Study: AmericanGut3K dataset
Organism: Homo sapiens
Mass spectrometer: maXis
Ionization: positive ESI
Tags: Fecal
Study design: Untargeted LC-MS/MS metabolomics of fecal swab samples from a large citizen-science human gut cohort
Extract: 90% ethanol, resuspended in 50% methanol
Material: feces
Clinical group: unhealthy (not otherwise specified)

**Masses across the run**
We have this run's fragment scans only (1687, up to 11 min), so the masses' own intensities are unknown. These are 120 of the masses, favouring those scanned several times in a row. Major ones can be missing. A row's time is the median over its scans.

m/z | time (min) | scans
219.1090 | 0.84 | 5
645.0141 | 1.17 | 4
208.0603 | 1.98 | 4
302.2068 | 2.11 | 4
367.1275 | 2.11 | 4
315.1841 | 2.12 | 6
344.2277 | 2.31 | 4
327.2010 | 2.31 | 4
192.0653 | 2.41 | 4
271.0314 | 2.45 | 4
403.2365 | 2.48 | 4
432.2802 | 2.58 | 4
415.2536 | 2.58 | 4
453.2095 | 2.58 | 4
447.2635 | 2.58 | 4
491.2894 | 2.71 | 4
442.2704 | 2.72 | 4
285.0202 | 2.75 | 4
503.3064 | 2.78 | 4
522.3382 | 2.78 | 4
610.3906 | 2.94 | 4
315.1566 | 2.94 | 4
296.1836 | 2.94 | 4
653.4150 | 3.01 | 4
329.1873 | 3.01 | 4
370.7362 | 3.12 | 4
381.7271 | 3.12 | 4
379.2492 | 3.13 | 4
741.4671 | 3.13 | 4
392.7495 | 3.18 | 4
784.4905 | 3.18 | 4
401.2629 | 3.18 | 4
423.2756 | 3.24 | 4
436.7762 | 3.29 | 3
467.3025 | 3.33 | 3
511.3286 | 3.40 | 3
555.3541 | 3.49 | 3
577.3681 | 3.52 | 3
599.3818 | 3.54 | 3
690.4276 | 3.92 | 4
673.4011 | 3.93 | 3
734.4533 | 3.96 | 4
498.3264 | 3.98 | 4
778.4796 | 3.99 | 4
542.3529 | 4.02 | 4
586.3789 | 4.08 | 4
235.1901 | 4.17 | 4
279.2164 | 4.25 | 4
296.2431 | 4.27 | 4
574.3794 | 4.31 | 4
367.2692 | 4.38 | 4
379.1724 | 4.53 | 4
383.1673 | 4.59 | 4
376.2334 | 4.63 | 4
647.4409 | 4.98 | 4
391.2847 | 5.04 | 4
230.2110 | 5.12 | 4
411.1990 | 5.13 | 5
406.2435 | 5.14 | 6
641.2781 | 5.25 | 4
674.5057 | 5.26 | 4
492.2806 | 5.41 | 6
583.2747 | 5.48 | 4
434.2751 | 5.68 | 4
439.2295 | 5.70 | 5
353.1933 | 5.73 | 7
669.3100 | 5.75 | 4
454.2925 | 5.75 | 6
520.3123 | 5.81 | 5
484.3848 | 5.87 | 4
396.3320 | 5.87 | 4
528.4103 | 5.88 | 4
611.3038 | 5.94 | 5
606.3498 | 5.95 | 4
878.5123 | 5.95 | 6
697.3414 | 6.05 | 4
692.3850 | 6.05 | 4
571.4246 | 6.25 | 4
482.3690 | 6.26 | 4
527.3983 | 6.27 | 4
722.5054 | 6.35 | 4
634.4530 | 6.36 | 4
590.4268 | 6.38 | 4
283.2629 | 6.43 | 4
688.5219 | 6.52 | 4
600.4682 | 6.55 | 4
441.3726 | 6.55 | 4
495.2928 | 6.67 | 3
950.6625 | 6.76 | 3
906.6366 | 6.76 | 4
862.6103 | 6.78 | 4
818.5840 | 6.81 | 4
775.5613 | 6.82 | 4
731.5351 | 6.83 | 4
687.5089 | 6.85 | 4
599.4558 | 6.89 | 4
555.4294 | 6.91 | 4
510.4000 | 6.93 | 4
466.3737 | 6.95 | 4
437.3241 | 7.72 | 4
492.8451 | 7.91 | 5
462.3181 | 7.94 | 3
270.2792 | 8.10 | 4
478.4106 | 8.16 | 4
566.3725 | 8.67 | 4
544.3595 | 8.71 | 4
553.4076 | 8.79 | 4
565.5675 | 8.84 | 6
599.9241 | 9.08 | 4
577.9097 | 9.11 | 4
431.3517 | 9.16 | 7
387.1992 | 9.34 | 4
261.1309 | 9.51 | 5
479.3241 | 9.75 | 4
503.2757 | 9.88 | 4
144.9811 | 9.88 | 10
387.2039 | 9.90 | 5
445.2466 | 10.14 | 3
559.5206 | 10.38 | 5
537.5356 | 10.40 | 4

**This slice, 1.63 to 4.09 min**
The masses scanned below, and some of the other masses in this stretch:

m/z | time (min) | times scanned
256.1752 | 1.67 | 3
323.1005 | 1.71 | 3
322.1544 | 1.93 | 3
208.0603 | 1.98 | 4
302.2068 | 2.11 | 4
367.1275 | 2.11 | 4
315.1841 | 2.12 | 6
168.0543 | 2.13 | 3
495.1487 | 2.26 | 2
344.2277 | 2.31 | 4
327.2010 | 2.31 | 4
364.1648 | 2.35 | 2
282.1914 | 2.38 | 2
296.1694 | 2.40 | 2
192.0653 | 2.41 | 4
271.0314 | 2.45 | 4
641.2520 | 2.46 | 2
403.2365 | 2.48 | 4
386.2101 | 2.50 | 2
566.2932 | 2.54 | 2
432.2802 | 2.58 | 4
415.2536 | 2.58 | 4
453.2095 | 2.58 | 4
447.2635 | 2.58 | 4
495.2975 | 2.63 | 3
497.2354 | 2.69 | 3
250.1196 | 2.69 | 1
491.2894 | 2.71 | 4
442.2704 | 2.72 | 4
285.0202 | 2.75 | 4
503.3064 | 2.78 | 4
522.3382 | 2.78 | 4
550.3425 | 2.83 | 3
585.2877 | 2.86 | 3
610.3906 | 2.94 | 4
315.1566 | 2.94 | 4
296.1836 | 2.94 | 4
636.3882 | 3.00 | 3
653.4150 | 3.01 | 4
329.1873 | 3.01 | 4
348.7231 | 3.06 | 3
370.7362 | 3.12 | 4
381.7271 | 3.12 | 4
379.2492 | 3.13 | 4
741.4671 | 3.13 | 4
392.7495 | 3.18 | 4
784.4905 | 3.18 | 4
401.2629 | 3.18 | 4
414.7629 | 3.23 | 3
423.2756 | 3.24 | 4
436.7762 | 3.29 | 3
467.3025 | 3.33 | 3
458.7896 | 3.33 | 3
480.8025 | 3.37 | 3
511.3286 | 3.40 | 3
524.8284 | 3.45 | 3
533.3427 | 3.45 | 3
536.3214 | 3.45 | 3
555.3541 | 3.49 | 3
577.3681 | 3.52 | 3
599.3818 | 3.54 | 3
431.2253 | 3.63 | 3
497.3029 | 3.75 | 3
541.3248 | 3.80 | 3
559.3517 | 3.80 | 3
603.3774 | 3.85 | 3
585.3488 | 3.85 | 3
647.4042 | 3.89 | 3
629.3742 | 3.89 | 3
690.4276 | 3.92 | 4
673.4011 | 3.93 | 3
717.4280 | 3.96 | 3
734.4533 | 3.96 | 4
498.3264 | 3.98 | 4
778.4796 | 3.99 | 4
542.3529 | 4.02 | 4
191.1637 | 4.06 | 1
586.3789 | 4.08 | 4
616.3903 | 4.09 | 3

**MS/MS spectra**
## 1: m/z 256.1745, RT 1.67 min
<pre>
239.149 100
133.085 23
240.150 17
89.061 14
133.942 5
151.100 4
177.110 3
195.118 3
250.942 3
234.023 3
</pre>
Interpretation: [M+NH4]+ of C10H22O6, probably pentaethylene glycol, OCCOCCOCCOCCOCCO. A better scan would help confirm this. (p = 0.80).
Possible structures for C10H22O6 [M+NH4]+ (probability): pentaethylene glycol, OCCOCCOCCOCCOCCO: 0.80 | none of these: 0.20
Peak formulas, by exact mass: 239.149 C10H23O6+

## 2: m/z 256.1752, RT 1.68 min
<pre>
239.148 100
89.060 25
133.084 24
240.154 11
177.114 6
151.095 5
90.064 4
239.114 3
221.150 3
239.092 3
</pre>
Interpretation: [M+NH4]+ of C10H22O6, probably pentaethylene glycol, OCCOCCOCCOCCOCCO. A better scan would help confirm this. (p = 0.82).
Possible structures for C10H22O6 [M+NH4]+ (probability): pentaethylene glycol, OCCOCCOCCOCCOCCO: 0.82 | none of these: 0.18
Peak formulas, by exact mass: 89.060 C4H9O2+ (piece *CCOCCO) | 239.148 C10H23O6+

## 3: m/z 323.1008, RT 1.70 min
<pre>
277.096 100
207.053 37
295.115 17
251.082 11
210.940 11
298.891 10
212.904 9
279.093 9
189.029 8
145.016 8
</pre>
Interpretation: Tentative composition C18H15N2O4+. A better scan would help confirm this. (p = 0.69).
Peak formulas, by exact mass: 189.029 C9H5N2O3+ | 207.053 C10H9NO4+• | 251.082 C15H11N2O2+ | 277.096 C17H13N2O2+

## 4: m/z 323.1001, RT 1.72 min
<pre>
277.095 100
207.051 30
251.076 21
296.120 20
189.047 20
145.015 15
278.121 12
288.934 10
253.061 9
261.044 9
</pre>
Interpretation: [M+H]+ of C11H19N2O7P, probably CC(C)(C)c1onc(OCP(=O)(O)O)c1CC(N)C(=O)O. (p = 0.71).
Possible structures for C11H19N2O7P [M+H]+ (probability): CC(C)(C)c1onc(OCP(=O)(O)O)c1CC(N)C(=O)O: 0.71 | none of these: 0.29
Peak formulas, by exact mass: 207.051 C10H9NO4+• | 277.095 C10H18N2O5P+

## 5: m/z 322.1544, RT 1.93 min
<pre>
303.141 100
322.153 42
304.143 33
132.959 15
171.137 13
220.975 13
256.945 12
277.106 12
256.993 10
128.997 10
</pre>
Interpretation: Tentative composition C19H20N3O2+. A better scan would help confirm this.

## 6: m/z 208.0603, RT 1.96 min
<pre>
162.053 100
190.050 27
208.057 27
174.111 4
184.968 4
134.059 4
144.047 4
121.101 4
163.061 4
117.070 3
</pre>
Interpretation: Ion formula C10H10NO4+; adduct and structure open. A better scan would help confirm this.

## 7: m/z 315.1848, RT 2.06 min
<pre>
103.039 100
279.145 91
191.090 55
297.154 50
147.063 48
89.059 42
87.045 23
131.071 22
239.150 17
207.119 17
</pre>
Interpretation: Low-mass fragments fit 103.039 C4H7O3+, 89.059 C4H9O2+, 87.045 C4H7O2+. Possible markers: 89.059 (polyethylene glycol unit). No formula scored well. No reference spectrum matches.

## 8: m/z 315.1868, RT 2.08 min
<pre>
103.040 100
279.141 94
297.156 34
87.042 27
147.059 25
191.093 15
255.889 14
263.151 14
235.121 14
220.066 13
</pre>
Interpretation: Low-mass fragments fit 103.040 C4H7O3+. No formula scored well. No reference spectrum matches.

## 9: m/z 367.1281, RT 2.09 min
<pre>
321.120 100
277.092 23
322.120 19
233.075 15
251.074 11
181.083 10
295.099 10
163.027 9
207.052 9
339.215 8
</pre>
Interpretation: Tentative composition C20H19N2O5+. A better scan would help confirm this.

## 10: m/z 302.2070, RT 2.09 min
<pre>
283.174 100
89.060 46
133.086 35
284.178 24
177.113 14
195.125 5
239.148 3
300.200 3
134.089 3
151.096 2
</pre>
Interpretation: Probably not a sample metabolite as such: magnesium adduct ion, MgC16H31O2Na+. (p = 0.53)

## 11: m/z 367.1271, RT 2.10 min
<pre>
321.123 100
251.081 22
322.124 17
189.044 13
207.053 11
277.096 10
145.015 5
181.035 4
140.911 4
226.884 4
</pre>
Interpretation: Tentative composition C20H19N2O5+. A better scan would help confirm this. (p = 0.81).
Peak formulas, by exact mass: 207.053 C10H9NO4+• | 251.081 C15H11N2O2+ | 277.096 C17H13N2O2+ | 321.123 C19H17N2O3+

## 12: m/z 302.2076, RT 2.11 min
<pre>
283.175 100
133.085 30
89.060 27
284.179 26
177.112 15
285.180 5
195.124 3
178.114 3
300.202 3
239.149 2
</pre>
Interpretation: Probably not a sample metabolite as such: magnesium adduct ion, MgC16H31O2Na+. (p = 0.53)

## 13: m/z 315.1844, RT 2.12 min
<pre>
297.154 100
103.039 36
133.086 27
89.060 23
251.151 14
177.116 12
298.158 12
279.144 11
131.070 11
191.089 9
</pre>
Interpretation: Probably not a sample metabolite as such: magnesium adduct ion, MgC15H31O3S+. (p = 0.50)

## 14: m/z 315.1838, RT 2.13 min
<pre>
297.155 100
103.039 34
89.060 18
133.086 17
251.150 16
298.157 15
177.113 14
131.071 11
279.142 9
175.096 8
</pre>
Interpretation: Probably not a sample metabolite as such: magnesium adduct ion, MgC15H31O3S+. (p = 0.50)

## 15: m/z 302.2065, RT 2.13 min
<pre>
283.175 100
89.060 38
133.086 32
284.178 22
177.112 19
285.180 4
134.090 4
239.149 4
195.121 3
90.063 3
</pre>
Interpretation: Probably not a sample metabolite as such: magnesium adduct ion, MgC16H31O2Na+. (p = 0.53)

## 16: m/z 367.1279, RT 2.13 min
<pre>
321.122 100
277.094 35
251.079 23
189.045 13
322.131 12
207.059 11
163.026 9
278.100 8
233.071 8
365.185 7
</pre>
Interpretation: Tentative composition C20H19N2O5+. A better scan would help confirm this. (p = 0.90).
Peak formulas, by exact mass: 233.071 C15H9N2O+ | 251.079 C12H13NO5+• | 277.094 C14H15NO5+• | 278.100 C14H16NO5+ | 321.122 C19H17N2O3+ | 322.131 C19H18N2O3+•

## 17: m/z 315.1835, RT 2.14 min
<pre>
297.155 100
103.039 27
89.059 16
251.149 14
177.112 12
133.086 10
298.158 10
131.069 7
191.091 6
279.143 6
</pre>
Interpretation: Probably not a sample metabolite as such: magnesium adduct ion, MgC15H31O3S+. (p = 0.50)

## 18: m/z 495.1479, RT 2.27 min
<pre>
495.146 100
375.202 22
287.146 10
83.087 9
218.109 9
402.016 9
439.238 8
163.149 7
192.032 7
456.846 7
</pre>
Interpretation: Tentative composition C19H28KN4O9+. Another ion of the same compound would help confirm this.

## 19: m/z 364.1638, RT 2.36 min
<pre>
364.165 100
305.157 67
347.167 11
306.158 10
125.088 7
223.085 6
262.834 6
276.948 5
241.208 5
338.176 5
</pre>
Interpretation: Ion formula C21H22N3O3+; adduct and structure open. A better scan would help confirm this.

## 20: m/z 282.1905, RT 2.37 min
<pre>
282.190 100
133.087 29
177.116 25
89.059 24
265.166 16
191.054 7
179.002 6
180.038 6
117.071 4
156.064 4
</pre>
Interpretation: Ion formula C12H28NO6+; adduct and structure open. A better scan would help confirm this.

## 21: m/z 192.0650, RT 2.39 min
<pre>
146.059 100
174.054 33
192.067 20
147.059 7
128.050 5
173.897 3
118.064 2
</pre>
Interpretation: [M+H]+ of C10H9NO3, probably (2-oxo-2,3-dihydro-1H-indol-3-yl)acetic acid, O=C(O)CC1C(O)=Nc2ccccc21. (p = 0.78). Likely class: Indoles and derivatives.
Possible structures for C10H9NO3 [M+H]+ (probability): (2-oxo-2,3-dihydro-1H-indol-3-yl)acetic acid, O=C(O)CC1C(O)=Nc2ccccc21: 0.78 | 4-hydroxy-1,2-dihydroquinoline-2-carboxylic acid, O=C(O)C1C=C(O)c2ccccc2N1: 0.03 | none of these: 0.19
Peak formulas, by exact mass: 146.059 C9H8NO+ | 174.054 C10H8NO2+ | 192.067 precursor

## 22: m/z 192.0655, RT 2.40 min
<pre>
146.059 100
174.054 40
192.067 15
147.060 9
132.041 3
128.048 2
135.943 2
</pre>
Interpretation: [M+H]+ of C10H9NO3, probably (2-oxo-2,3-dihydro-1H-indol-3-yl)acetic acid, O=C(O)CC1C(O)=Nc2ccccc21. (p = 0.78). Likely class: Indoles and derivatives.
Possible structures for C10H9NO3 [M+H]+ (probability): (2-oxo-2,3-dihydro-1H-indol-3-yl)acetic acid, O=C(O)CC1C(O)=Nc2ccccc21: 0.78 | 4-hydroxy-1,2-dihydroquinoline-2-carboxylic acid, O=C(O)C1C=C(O)c2ccccc2N1: 0.03 | none of these: 0.19
Peak formulas, by exact mass: 146.059 C9H8NO+ | 174.054 C10H8NO2+ | 192.067 precursor

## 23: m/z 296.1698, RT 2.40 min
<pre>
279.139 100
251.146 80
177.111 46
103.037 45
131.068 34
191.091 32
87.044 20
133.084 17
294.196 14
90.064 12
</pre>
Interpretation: Tentative composition C15H23N2O4+. What was isolated is the M+1 isotope of that ion.

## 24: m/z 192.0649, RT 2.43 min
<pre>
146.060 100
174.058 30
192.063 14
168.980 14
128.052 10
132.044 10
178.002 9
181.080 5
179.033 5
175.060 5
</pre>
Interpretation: [M+H]+ of C10H9NO3; best candidate, uncertain: (2-oxo-2,3-dihydro-1H-indol-3-yl)acetic acid, O=C(O)CC1C(O)=Nc2ccccc21. A better scan would help confirm this. (p = 0.57).
Possible structures for C10H9NO3 [M+H]+ (probability): (2-oxo-2,3-dihydro-1H-indol-3-yl)acetic acid, O=C(O)CC1C(O)=Nc2ccccc21: 0.57 | 5-hydroxyindole-3-acetic acid, O=C(O)Cc1c[nH]c2ccc(O)cc12: 0.04 | none of these: 0.39
Peak formulas, by exact mass: 132.044 C8H6NO+ | 146.060 C9H8NO+

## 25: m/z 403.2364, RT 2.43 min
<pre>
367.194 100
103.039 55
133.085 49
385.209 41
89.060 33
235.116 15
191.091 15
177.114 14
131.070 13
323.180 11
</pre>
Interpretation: Likely metal adduct ion. (p = 0.55)

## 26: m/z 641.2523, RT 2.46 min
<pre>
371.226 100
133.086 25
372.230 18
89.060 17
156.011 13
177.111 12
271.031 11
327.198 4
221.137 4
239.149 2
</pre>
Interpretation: Low-mass fragments fit 89.060 C4H9O2+. Possible markers: 89.060 (polyethylene glycol unit). No formula scored well. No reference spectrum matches.

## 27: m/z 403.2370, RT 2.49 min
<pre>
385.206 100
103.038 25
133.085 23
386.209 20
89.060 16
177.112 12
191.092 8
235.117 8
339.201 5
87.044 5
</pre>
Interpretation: Probably not a sample metabolite as such: magnesium adduct ion, MgC14H36N4O6Na+. (p = 0.73)

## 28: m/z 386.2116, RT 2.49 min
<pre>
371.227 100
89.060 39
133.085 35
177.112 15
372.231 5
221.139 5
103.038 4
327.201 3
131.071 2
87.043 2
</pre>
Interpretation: Probably not a sample metabolite as such: magnesium adduct ion, MgC13H34N2O9+. A better scan would help confirm this. (p = 0.64)

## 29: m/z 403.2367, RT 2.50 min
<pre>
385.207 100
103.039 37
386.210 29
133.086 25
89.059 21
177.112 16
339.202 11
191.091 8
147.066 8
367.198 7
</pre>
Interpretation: Probably not a sample metabolite as such: magnesium adduct ion, MgC14H36N4O6Na+. (p = 0.73)

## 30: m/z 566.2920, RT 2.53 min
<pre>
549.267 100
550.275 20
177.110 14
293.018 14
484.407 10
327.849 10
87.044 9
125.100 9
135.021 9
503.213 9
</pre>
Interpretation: Precursor loses NH3 to 549.267. Low-mass fragments fit 87.044 C4H7O2+. No formula scored well. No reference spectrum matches.

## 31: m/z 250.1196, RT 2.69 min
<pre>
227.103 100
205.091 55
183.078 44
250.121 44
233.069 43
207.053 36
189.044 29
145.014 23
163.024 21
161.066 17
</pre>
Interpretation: No formula scored well. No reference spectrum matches.

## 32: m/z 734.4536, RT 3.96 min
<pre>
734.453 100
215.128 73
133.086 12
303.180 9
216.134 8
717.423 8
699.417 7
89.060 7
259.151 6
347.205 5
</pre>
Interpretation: C33H68NO16+; most likely C33H64O16 as [M+NH4]+. No structure assigned. (p = 0.93).
Possible structures for C33H64O16 [M+NH4]+ (probability): O=C(O)CCCCCCCC(=O)OCCOCCOCCOCCOCCOCCOCCOCCOCCOCCOCCOCCO (in silico): 0.19 | none of these: 0.81
Peak formulas, by exact mass: 89.060 C4H9O2+ | 215.128 C11H19O4+ | 303.180 C15H27O6+ | 347.205 C17H31O7+ | 699.417 C33H63O15+ | 717.423 C33H65O16+ | 734.453 precursor

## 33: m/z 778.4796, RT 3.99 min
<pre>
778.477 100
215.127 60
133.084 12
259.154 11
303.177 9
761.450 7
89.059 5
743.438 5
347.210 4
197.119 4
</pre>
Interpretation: C35H72NO17+; most likely C35H68O17 as [M+NH4]+. No structure assigned. (p = 0.94).
Possible structures for C35H68O17 [M+NH4]+ (probability): O=C(O)CCCCCCCC(=O)OCCOCCOCCOCCOCCOCCOCCOCCOCCOCCOCCOCCOCCO (in silico): 0.22 | none of these: 0.78
Peak formulas, by exact mass: 89.059 C4H9O2+ | 215.127 C11H19O4+ | 259.154 C13H23O5+ | 743.438 C35H67O16+ | 761.450 C35H69O17+ | 778.477 precursor

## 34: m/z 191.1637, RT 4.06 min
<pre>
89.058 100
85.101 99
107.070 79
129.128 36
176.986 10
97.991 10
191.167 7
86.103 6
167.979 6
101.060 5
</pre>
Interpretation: Tentative composition C10H23O3+. This spectrum alone may not be enough to confirm it. (p = 0.63).
Possible structures for C10H22O3 [M+H]+ (probability): 2-[2-(Hexyloxy)ethoxy]ethanol, CCCCCCOCCOCCO: 0.28 | none of these: 0.72
Peak formulas, by exact mass: 85.101 C6H13+ | 101.060 C5H9O2+ | 107.070 C4H11O3+

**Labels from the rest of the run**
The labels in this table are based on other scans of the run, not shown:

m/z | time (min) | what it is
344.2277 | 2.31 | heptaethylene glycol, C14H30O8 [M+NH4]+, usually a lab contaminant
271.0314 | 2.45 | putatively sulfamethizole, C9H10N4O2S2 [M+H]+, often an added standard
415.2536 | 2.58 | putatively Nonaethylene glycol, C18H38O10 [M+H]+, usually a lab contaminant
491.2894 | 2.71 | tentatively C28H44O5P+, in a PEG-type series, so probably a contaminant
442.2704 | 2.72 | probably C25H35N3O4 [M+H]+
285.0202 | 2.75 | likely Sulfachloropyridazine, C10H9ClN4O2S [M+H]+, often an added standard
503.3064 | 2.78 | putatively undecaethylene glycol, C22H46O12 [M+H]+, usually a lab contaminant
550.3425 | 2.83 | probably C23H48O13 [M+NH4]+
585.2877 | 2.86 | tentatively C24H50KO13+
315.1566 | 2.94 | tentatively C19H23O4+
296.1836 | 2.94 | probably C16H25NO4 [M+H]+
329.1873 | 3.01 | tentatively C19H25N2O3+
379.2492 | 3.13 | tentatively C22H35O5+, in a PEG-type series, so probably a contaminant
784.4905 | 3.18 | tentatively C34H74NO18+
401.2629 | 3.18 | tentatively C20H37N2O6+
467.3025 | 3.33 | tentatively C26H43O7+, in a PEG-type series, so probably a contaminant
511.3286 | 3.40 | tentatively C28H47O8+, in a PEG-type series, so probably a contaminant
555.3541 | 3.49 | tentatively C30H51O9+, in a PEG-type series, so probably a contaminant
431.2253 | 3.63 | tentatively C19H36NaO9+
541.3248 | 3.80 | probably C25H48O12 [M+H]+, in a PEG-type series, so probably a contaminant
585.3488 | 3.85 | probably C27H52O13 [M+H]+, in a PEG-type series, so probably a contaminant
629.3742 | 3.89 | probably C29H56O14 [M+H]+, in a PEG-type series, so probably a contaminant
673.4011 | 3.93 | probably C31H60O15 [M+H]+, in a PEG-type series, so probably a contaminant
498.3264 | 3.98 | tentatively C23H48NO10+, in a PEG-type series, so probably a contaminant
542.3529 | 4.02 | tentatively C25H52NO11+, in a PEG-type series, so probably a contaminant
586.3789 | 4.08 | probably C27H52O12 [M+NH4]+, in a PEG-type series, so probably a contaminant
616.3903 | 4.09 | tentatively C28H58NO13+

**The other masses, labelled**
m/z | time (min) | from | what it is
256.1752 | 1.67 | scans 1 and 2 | likely pentaethylene glycol, C10H22O6 [M+NH4]+, usually a lab contaminant
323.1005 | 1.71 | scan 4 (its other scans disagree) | likely CC(C)(C)c1onc(OCP(=O)(O)O)c1CC(N)C(=O)O, C11H19N2O7P [M+H]+
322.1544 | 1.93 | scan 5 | tentatively C19H20N3O2+
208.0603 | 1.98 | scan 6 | probably C10H10NO4+
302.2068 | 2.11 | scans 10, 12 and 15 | probably a magnesium adduct ion
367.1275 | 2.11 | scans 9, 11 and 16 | tentatively C20H19N2O5+
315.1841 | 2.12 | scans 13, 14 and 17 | probably a magnesium adduct ion, in a PEG-type series, so probably a contaminant
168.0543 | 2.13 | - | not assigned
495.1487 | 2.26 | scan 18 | tentatively C19H28KN4O9+
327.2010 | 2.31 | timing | probably [M+H]+ of the molecule that gives 344.2277 (heptaethylene glycol), usually a lab contaminant
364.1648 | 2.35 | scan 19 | probably C21H22N3O3+
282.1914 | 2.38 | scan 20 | probably C12H28NO6+
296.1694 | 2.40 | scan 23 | perhaps an isotope peak of C15H23N2O4+
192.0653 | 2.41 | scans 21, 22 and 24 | likely (2-oxo-2,3-dihydro-1H-indol-3-yl)acetic acid, C10H9NO3 [M+H]+
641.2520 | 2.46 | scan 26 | not assigned
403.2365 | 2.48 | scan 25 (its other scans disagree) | probably a metal adduct ion, in a PEG-type series, so probably a contaminant
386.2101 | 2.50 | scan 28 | probably a magnesium adduct ion
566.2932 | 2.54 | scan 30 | not assigned
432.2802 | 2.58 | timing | probably [M+NH4]+ of the molecule that gives 415.2536 (putatively Nonaethylene glycol), usually a lab contaminant
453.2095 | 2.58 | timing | probably [M+K]+ of the molecule that gives 415.2536 (putatively Nonaethylene glycol), usually a lab contaminant
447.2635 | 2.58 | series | likely a PEG-type polymer or detergent, in a series with steps of C2H4O
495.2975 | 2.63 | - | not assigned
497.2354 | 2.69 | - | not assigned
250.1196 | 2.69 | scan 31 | not assigned
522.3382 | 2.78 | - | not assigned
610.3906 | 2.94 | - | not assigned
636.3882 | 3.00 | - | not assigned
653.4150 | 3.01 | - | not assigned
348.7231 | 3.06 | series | likely a PEG-type polymer or detergent, in a series with steps of C2H4O
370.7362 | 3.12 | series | likely a PEG-type polymer or detergent, in a series with steps of C2H4O
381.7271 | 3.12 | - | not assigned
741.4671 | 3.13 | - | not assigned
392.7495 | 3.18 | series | likely a PEG-type polymer or detergent, in a series with steps of C2H4O
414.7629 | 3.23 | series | likely a PEG-type polymer or detergent, in a series with steps of C2H4O
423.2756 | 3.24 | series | likely a PEG-type polymer or detergent, in a series with steps of C2H4O
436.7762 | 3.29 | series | likely a PEG-type polymer or detergent, in a series with steps of C2H4O
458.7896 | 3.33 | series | likely a PEG-type polymer or detergent, in a series with steps of C2H4O
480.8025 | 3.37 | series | likely a PEG-type polymer or detergent, in a series with steps of C2H4O
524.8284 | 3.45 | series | likely a PEG-type polymer or detergent, in a series with steps of C2H4O
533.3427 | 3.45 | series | likely a PEG-type polymer or detergent, in a series with steps of C2H4O
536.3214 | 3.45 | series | likely a PEG-type polymer or detergent, in a series with steps of C2H4O
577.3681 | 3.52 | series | likely a PEG-type polymer or detergent, in a series with steps of C2H4O
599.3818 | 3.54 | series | likely a PEG-type polymer or detergent, in a series with steps of C2H4O
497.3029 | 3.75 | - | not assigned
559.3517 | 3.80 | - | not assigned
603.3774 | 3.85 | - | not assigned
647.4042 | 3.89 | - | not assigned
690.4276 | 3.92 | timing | probably [M+NH4]+ of the molecule that gives 673.4011 (C31H60O15), in a PEG-type series, so probably a contaminant
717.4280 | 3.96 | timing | probably [M+H]+ of the molecule that gives 734.4533 (C33H64O16), in a PEG-type series, so probably a contaminant
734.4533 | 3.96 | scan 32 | probably C33H64O16 [M+NH4]+, in a PEG-type series, so probably a contaminant
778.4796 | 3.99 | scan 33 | probably C35H68O17 [M+NH4]+, in a PEG-type series, so probably a contaminant
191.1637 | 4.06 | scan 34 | tentatively C10H23O3+, in a PEG-type series, so probably a contaminant

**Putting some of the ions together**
- At 2.31 min, 2 masses probably come from one molecule, heptaethylene glycol (C14H30O8), usually a lab contaminant: 344.2277 [M+NH4]+ and 327.2010 [M+H]+.
- At 2.58 min, 3 masses probably come from one molecule, putatively Nonaethylene glycol (C18H38O10), usually a lab contaminant: 415.2536 [M+H]+, 432.2802 [M+NH4]+ and 453.2095 [M+K]+.
- At 3.93 min, 2 masses probably come from one molecule, C31H60O15, in a PEG-type series, so probably a contaminant: 673.4011 [M+H]+ and 690.4276 [M+NH4]+.
- At 3.96 min, 2 masses probably come from one molecule, C33H64O16, in a PEG-type series, so probably a contaminant: 734.4533 [M+NH4]+ and 717.4280 [M+H]+.